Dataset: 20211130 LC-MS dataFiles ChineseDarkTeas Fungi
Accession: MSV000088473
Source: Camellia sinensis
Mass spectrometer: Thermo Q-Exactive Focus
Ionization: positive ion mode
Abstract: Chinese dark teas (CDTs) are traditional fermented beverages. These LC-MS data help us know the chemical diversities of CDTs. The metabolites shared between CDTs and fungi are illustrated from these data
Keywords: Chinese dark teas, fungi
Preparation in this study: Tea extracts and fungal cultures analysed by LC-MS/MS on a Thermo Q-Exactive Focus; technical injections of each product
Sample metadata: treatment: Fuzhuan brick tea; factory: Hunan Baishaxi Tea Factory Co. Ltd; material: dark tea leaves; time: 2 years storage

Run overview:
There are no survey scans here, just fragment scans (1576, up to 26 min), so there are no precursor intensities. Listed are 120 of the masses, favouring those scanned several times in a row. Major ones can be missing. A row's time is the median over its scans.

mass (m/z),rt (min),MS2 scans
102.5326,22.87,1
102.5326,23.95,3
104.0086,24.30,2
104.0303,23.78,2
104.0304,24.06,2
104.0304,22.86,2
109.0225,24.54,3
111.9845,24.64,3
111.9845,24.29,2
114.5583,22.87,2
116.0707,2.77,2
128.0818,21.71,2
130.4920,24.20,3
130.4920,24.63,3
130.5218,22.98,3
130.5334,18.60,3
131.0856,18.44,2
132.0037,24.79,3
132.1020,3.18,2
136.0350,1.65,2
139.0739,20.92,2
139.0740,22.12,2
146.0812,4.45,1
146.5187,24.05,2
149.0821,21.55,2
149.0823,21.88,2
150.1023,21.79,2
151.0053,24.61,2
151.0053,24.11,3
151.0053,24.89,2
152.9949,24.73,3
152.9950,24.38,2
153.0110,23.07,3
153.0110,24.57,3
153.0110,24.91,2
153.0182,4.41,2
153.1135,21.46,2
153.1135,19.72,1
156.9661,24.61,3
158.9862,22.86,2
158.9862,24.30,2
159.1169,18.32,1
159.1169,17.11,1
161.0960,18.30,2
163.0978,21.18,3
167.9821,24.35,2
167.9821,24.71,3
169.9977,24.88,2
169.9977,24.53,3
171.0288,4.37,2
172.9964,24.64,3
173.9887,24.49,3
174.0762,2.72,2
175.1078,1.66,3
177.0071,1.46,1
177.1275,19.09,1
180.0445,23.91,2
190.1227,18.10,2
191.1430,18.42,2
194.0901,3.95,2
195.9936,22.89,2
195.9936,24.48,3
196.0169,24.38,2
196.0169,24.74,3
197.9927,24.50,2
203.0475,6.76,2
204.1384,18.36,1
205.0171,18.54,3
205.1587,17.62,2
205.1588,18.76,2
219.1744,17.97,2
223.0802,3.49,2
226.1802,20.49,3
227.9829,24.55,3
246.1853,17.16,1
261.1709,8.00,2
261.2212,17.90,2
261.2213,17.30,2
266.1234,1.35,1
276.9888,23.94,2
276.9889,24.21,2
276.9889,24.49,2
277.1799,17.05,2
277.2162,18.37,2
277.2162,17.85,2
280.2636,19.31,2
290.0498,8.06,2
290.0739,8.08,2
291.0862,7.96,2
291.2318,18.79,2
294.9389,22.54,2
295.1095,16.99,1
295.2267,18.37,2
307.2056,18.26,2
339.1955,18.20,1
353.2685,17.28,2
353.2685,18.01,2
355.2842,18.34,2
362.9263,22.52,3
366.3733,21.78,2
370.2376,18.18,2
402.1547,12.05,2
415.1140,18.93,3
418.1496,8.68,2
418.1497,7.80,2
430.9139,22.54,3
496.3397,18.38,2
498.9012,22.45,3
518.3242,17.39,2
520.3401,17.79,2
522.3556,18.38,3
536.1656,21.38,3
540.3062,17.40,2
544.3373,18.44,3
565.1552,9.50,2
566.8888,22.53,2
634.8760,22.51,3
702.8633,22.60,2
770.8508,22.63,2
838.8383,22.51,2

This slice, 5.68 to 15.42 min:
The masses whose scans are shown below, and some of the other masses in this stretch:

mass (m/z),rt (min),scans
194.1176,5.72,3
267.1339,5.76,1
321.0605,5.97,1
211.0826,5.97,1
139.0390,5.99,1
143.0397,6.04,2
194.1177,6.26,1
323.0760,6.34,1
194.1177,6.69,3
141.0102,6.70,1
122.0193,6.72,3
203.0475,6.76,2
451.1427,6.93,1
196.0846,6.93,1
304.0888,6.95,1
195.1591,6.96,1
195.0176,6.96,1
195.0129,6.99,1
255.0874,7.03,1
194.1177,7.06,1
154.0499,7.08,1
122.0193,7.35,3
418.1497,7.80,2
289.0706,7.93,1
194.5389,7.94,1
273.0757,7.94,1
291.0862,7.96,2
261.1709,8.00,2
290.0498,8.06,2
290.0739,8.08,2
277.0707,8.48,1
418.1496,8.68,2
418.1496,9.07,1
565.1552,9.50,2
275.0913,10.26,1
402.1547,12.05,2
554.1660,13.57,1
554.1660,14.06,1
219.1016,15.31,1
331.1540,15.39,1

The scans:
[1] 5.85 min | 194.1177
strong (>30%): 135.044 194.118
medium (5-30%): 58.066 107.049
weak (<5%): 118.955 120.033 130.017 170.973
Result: C11H16NO2+; most likely C11H16NO2 as [M]+. No structure assigned. (p = 0.87).
Peak assignments: 58.066 C3H8N+; 107.049 C7H7O+ (C4H9NO lost); 135.044 C8H7O2+ (C3H9N lost); 194.118 C11H16NO2+ precursor
Ranked candidates for C11H16NO2 [M]+: (4-carboxyphenyl)methyl-trimethylazanium, C[N+](C)(C)Cc1ccc(C(=O)O)cc1 (52%); (3-carboxyphenyl)methyl-trimethylazanium, C[N+](C)(C)Cc1cccc(C(=O)O)c1 (6%); something else (42%)

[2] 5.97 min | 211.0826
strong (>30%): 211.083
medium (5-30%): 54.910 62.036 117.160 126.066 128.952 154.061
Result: [M+H]+ of C8H10N4O3; best candidate, uncertain: 1,3,7-trimethyluric acid, Cn1c(=O)c2c(nc(O)n2C)n(C)c1=O. (p = 0.55). Class: Imidazopyrimidines.
Peak assignments: 126.066 C5H8N3O+ (C3H3NO2 lost); 154.061 C6H8N3O2+ (C2H3NO lost); 211.083 C8H11N4O3+ precursor
Ranked candidates for C8H10N4O3 [M+H]+: 1,3,7-trimethyluric acid, Cn1c(=O)c2c(nc(O)n2C)n(C)c1=O (55%); 1,3,9-trimethyluric acid, Cn1c(=O)c2[nH]c(=O)n(C)c2n(C)c1=O (24%); 3-(hydroxymethyl)-1,8-dimethyl-7H-purine-2,6-dione, Cc1nc2c([nH]1)c(=O)n(C)c(=O)n2CO (4%); something else (17%)

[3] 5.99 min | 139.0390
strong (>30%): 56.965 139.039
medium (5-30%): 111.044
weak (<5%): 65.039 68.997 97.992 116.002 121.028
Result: C7H7O3+; most likely C7H6O3 as [M+H]+. No structure assigned.

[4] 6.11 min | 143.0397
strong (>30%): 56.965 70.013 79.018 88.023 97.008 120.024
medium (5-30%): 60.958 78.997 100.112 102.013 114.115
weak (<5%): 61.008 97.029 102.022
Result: No annotation.

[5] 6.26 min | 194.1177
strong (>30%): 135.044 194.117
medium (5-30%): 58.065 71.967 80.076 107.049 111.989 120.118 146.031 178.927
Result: C11H16NO2+; most likely C11H15NO2 as [M+H]+. No structure assigned. This scan alone may not settle the call. (p = 0.90).
Peak assignments: 58.065 C3H8N+; 107.049 C7H7O+ (C4H9NO lost); 135.044 C8H7O2+ (C3H9N lost); 194.117 C11H16NO2+ precursor
Ranked candidates for C11H15NO2 [M+H]+: Butyl 4-aminobenzoate, CCCCOC(=O)c1ccc(N)cc1 (25%); pentyl pyridine-4-carboxylate, CCCCCOC(=O)c1ccncc1 (7%); something else (68%)

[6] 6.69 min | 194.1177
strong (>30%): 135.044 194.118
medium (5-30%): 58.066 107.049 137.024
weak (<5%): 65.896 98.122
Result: C11H16NO2+; most likely C11H16NO2 as [M]+. No structure assigned. (p = 0.86).
Peak assignments: 58.066 C3H8N+; 107.049 C7H7O+ (C4H9NO lost); 135.044 C8H7O2+ (C3H9N lost); 194.118 C11H16NO2+ precursor
Ranked candidates for C11H16NO2 [M]+: (4-carboxyphenyl)methyl-trimethylazanium, C[N+](C)(C)Cc1ccc(C(=O)O)cc1 (51%); (3-carboxyphenyl)methyl-trimethylazanium, C[N+](C)(C)Cc1cccc(C(=O)O)c1 (6%); something else (43%)

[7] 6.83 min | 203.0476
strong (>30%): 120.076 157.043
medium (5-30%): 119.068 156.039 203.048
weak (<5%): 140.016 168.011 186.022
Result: Reads as iron adduct ion (FeC6H15N2O2+). (p = 0.87)

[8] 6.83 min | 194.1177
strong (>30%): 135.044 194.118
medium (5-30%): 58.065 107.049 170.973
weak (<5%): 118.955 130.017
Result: C11H16NO2+; most likely C11H16NO2 as [M]+. No structure assigned. (p = 0.87).
Peak assignments: 58.065 C3H8N+; 107.049 C7H7O+ (C4H9NO lost); 135.044 C8H7O2+ (C3H9N lost); 194.118 C11H16NO2+ precursor
Ranked candidates for C11H16NO2 [M]+: (4-carboxyphenyl)methyl-trimethylazanium, C[N+](C)(C)Cc1ccc(C(=O)O)cc1 (52%); (3-carboxyphenyl)methyl-trimethylazanium, C[N+](C)(C)Cc1cccc(C(=O)O)c1 (6%); something else (42%)

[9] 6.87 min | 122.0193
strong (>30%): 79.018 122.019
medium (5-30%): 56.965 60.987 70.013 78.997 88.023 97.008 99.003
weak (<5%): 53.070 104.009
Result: Precursor loses H2O to 104.009.

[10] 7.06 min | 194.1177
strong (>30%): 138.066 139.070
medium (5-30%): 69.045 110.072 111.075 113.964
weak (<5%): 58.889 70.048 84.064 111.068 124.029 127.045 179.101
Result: Ion formula C11H16NO2+; adduct and structure open. This scan alone may not settle the call. Much of the strong signal is not assigned to this ion.

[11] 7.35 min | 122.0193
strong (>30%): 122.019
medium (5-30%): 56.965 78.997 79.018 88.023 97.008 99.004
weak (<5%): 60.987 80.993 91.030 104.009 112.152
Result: Precursor loses H2O to 104.009.

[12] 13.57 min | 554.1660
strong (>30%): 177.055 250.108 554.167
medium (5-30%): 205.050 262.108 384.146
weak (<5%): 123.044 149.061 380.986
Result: [M+H]+ of C28H27NO11. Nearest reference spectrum Purines I-IV gallate, CCN1C(=O)CCC1c1c(O)cc(O)c2c1OC(c1ccc(O)c(O)c1)C(OC(=O)c1cc(O)c(O)c(O)c1)C2; the fit is partial, so an isomer is as likely.
Peak assignments: 123.044 C7H7O2+; 177.055 C10H9O3+; 205.050 C11H9O4+; 250.108 C13H16NO4+; 262.108 C14H16NO4+; 554.167 C28H28NO11+ precursor

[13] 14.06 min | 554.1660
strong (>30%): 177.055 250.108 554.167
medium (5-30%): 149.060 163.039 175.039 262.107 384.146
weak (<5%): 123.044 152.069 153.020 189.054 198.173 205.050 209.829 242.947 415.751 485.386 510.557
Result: C28H27NO11, [M+H]+: Purines I-IV gallate or an isomer (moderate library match). CCN1C(=O)CCC1c1c(O)cc(O)c2c1OC(c1ccc(O)c(O)c1)C(OC(=O)c1cc(O)c(O)c(O)c1)C2.
Peak assignments: 123.044 C7H7O2+; 177.055 C10H9O3+; 205.050 C11H9O4+; 250.108 C13H16NO4+; 262.107 C14H16NO4+; 384.146 C21H22NO6+; 554.167 C28H28NO11+ precursor

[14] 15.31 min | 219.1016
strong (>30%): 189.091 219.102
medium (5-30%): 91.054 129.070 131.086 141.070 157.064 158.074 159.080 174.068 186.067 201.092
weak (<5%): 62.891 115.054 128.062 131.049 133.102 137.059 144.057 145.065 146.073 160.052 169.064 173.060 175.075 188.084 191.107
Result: Ion formula C13H15O3+; adduct and structure open. (p = 1.00).
Peak assignments: 91.054 C7H7+; 115.054 C9H7+; 129.070 C10H9+ (C3H6O3 lost); 131.049 C9H7O+ (C4H8O2 lost); 131.086 C10H11+ (C3H4O3 lost); 133.102 C10H13+ (C3H2O3 lost); 141.070 C11H9+ (C2H6O3 lost); 145.065 C10H9O+ (C3H6O2 lost); 157.064 C11H9O+ (C2H6O2 lost); 158.074 C11H10O+•; 159.080 C11H11O+ (C2H4O2 lost); 169.064 C12H9O+; 173.060 C11H9O2+ (C2H6O lost); 174.068 C11H10O2+•; 175.075 C11H11O2+ (C2H4O lost); 186.067 C12H10O2+•; 189.091 C12H13O2+ (CH2O lost); 191.107 C12H15O2+ (CO lost); 201.092 C13H13O2+ (H2O lost); 219.102 C13H15O3+ precursor

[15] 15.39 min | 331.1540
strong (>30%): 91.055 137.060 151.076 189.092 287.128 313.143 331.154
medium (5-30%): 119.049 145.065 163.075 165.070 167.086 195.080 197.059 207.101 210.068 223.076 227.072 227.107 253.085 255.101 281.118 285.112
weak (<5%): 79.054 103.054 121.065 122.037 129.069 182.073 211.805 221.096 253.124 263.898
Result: Ion formula C19H23O5+; adduct and structure open. (p = 1.00).
Peak assignments: 79.054 C6H7+; 91.055 C7H7+; 119.049 C8H7O+; 121.065 C8H9O+; 137.060 C8H9O2+; 145.065 C10H9O+; 151.076 C9H11O2+; 163.075 C10H11O2+; 165.070 C13H9+; 167.086 C13H11+; 189.092 C12H13O2+; 195.080 C14H11O+; 197.059 C13H9O2+; 207.101 C12H15O3+; 210.068 C14H10O2+•; 221.096 C16H13O+; 227.107 C15H15O2+; 253.085 C16H13O3+; 253.124 C17H17O2+ (C2H6O3 lost); 255.101 C16H15O3+ (C3H8O2 lost); 281.118 C18H17O3+; 287.128 C17H19O4+ (C2H4O lost); 313.143 C19H21O4+ (H2O lost); 331.154 C19H23O5+ precursor

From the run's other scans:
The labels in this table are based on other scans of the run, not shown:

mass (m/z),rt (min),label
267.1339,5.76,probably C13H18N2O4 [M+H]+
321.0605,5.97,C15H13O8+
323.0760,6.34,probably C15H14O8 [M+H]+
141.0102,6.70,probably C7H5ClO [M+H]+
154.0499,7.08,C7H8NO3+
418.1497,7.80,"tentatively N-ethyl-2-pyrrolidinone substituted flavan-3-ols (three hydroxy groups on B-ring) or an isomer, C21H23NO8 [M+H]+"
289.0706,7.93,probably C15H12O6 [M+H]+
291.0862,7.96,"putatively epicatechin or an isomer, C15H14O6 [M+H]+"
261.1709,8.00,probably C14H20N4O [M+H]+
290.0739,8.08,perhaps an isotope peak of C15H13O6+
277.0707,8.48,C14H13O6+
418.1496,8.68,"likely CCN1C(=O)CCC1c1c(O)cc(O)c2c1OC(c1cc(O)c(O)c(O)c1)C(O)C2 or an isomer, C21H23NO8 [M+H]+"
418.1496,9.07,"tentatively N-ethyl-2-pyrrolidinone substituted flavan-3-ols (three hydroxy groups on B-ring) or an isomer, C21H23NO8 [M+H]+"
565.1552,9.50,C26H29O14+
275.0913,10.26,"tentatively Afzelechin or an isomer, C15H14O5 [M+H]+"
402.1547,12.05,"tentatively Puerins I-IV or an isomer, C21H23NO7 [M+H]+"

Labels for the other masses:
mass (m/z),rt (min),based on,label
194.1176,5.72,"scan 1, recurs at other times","probably C11H16NO2 [M]+ (perhaps background, or a peak's tail)"
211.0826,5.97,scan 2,"tentatively 1,3,7-trimethyluric acid, C8H10N4O3 [M+H]+"
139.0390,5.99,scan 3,probably C7H6O3 [M+H]+
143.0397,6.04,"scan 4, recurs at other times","unassigned (perhaps background, or a peak's tail)"
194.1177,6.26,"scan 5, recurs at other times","probably C11H15NO2 [M+H]+ (perhaps background, or a peak's tail)"
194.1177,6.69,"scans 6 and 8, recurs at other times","probably C11H16NO2 [M]+ (perhaps background, or a peak's tail)"
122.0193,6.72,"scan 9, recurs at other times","unassigned (perhaps background, or a peak's tail)"
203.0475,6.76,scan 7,probably an iron adduct ion
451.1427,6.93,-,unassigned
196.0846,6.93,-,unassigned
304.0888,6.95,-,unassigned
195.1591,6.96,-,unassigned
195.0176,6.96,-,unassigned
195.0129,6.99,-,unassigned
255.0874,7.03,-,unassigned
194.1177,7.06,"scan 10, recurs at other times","probably C11H16NO2+ (the spectrum may be mixed) (perhaps background, or a peak's tail)"
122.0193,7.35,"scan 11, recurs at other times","unassigned (perhaps background, or a peak's tail)"
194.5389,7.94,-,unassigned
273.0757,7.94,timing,probably [M+H-H2O]+ of the molecule that gives 291.0862 (putatively epicatechin or an isomer)
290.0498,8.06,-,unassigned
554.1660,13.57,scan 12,"tentatively Purines I-IV gallate or an isomer, C28H27NO11 [M+H]+"
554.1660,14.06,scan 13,"tentatively Purines I-IV gallate or an isomer, C28H27NO11 [M+H]+"
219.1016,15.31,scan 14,C13H15O3+
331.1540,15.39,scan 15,C19H23O5+

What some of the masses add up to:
- At 7.96 min, 2 masses probably come from one molecule, putatively epicatechin or an isomer (C15H14O6): 291.0862 [M+H]+ and 273.0757 [M+H-H2O]+.